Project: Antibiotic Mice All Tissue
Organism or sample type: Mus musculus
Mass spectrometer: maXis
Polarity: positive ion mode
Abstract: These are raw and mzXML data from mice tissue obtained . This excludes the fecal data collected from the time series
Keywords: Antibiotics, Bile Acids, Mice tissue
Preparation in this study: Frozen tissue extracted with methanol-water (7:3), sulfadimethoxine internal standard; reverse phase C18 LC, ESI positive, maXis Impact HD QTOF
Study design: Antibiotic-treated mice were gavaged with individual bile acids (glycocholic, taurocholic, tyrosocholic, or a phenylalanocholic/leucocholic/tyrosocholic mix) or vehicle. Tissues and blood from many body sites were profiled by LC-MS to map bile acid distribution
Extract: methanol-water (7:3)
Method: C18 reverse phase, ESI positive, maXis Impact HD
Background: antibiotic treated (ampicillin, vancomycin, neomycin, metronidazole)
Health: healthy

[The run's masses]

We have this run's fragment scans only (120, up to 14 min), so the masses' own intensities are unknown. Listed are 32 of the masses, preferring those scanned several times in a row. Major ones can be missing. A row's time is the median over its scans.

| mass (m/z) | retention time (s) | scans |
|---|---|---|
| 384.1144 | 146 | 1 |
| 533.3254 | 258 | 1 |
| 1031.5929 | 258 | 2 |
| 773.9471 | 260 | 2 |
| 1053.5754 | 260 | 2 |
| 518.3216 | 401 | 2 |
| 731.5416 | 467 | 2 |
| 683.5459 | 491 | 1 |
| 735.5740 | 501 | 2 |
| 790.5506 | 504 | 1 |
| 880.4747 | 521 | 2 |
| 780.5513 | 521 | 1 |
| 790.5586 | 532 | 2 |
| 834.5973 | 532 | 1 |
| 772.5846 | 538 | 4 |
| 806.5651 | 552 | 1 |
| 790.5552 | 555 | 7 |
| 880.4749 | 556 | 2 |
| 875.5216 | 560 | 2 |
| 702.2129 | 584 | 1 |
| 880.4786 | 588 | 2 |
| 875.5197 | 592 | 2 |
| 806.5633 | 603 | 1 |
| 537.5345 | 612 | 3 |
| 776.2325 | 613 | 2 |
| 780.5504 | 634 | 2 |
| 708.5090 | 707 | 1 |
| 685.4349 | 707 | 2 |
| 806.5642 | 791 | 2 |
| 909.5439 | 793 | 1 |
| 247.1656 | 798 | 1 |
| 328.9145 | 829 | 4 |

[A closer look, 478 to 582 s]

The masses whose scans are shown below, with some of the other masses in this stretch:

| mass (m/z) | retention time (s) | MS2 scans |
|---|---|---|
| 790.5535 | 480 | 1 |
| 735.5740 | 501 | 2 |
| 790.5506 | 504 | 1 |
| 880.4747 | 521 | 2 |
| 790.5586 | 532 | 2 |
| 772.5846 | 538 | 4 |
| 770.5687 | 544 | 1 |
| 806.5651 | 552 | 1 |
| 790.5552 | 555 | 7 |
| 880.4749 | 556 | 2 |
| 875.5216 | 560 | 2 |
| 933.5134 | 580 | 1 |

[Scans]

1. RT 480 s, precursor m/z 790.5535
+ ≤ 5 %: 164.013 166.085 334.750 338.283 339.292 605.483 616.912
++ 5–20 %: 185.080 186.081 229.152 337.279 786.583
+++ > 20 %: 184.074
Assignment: C42H81NO10P+; most likely C42H80NO10P as [M+H]+. No structure assigned. (p = 0.90) Class: Glycerophospholipids.

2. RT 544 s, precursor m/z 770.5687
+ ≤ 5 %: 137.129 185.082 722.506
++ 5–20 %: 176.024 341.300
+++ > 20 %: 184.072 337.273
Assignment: Ion formula probably C43H81NO8P+. (p = 0.90) Class: Glycerophospholipids.

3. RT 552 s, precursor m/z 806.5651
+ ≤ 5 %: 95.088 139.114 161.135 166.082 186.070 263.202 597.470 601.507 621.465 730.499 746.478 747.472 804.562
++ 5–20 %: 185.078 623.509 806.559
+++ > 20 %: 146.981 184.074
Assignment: Ion formula probably C46H81NO8P+. A better scan would help confirm this. (p = 0.73)

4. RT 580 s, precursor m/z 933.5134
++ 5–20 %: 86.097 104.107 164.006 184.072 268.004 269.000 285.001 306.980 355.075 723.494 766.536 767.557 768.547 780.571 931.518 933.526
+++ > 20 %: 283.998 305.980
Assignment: Low-mass fragments fit 104.107 C5H14NO+, 86.097 C5H12N+.

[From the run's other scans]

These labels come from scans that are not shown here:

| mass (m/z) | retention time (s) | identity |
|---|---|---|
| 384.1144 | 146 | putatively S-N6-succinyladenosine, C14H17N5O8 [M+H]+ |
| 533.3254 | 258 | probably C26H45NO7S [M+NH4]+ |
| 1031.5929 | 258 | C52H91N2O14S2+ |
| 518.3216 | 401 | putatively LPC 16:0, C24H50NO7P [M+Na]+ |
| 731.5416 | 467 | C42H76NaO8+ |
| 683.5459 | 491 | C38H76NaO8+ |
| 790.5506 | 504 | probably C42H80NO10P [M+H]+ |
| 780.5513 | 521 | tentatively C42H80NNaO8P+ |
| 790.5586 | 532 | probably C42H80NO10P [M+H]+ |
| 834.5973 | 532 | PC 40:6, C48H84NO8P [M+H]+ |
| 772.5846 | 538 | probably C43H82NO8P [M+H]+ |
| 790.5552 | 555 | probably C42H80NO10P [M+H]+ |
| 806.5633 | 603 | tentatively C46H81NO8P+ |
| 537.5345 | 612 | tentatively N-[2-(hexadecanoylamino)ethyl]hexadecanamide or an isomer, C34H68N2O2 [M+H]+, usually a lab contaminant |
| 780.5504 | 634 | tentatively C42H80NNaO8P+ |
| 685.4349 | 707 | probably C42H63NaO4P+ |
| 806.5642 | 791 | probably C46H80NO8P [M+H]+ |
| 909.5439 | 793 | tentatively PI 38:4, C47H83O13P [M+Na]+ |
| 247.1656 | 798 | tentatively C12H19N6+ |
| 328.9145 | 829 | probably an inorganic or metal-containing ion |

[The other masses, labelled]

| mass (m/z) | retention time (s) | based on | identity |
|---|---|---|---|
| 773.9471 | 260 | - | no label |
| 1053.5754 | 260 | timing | probably [2M+Na]+ of the molecule that gives 533.3254 (C26H45NO7S) |
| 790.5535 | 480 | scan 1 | probably C42H80NO10P [M+H]+ |
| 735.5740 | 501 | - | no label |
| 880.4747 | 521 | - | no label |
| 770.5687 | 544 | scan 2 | tentatively C43H81NO8P+ |
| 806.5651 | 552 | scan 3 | tentatively C46H81NO8P+ |
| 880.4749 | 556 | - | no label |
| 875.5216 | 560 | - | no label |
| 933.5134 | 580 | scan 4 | no label |
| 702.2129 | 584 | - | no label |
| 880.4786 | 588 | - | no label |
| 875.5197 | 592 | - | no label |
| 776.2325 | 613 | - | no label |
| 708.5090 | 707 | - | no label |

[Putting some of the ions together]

- At 258 s, 2 masses probably come from one molecule, C26H45NO7S: 533.3254 [M+NH4]+ and 1053.5754 [2M+Na]+.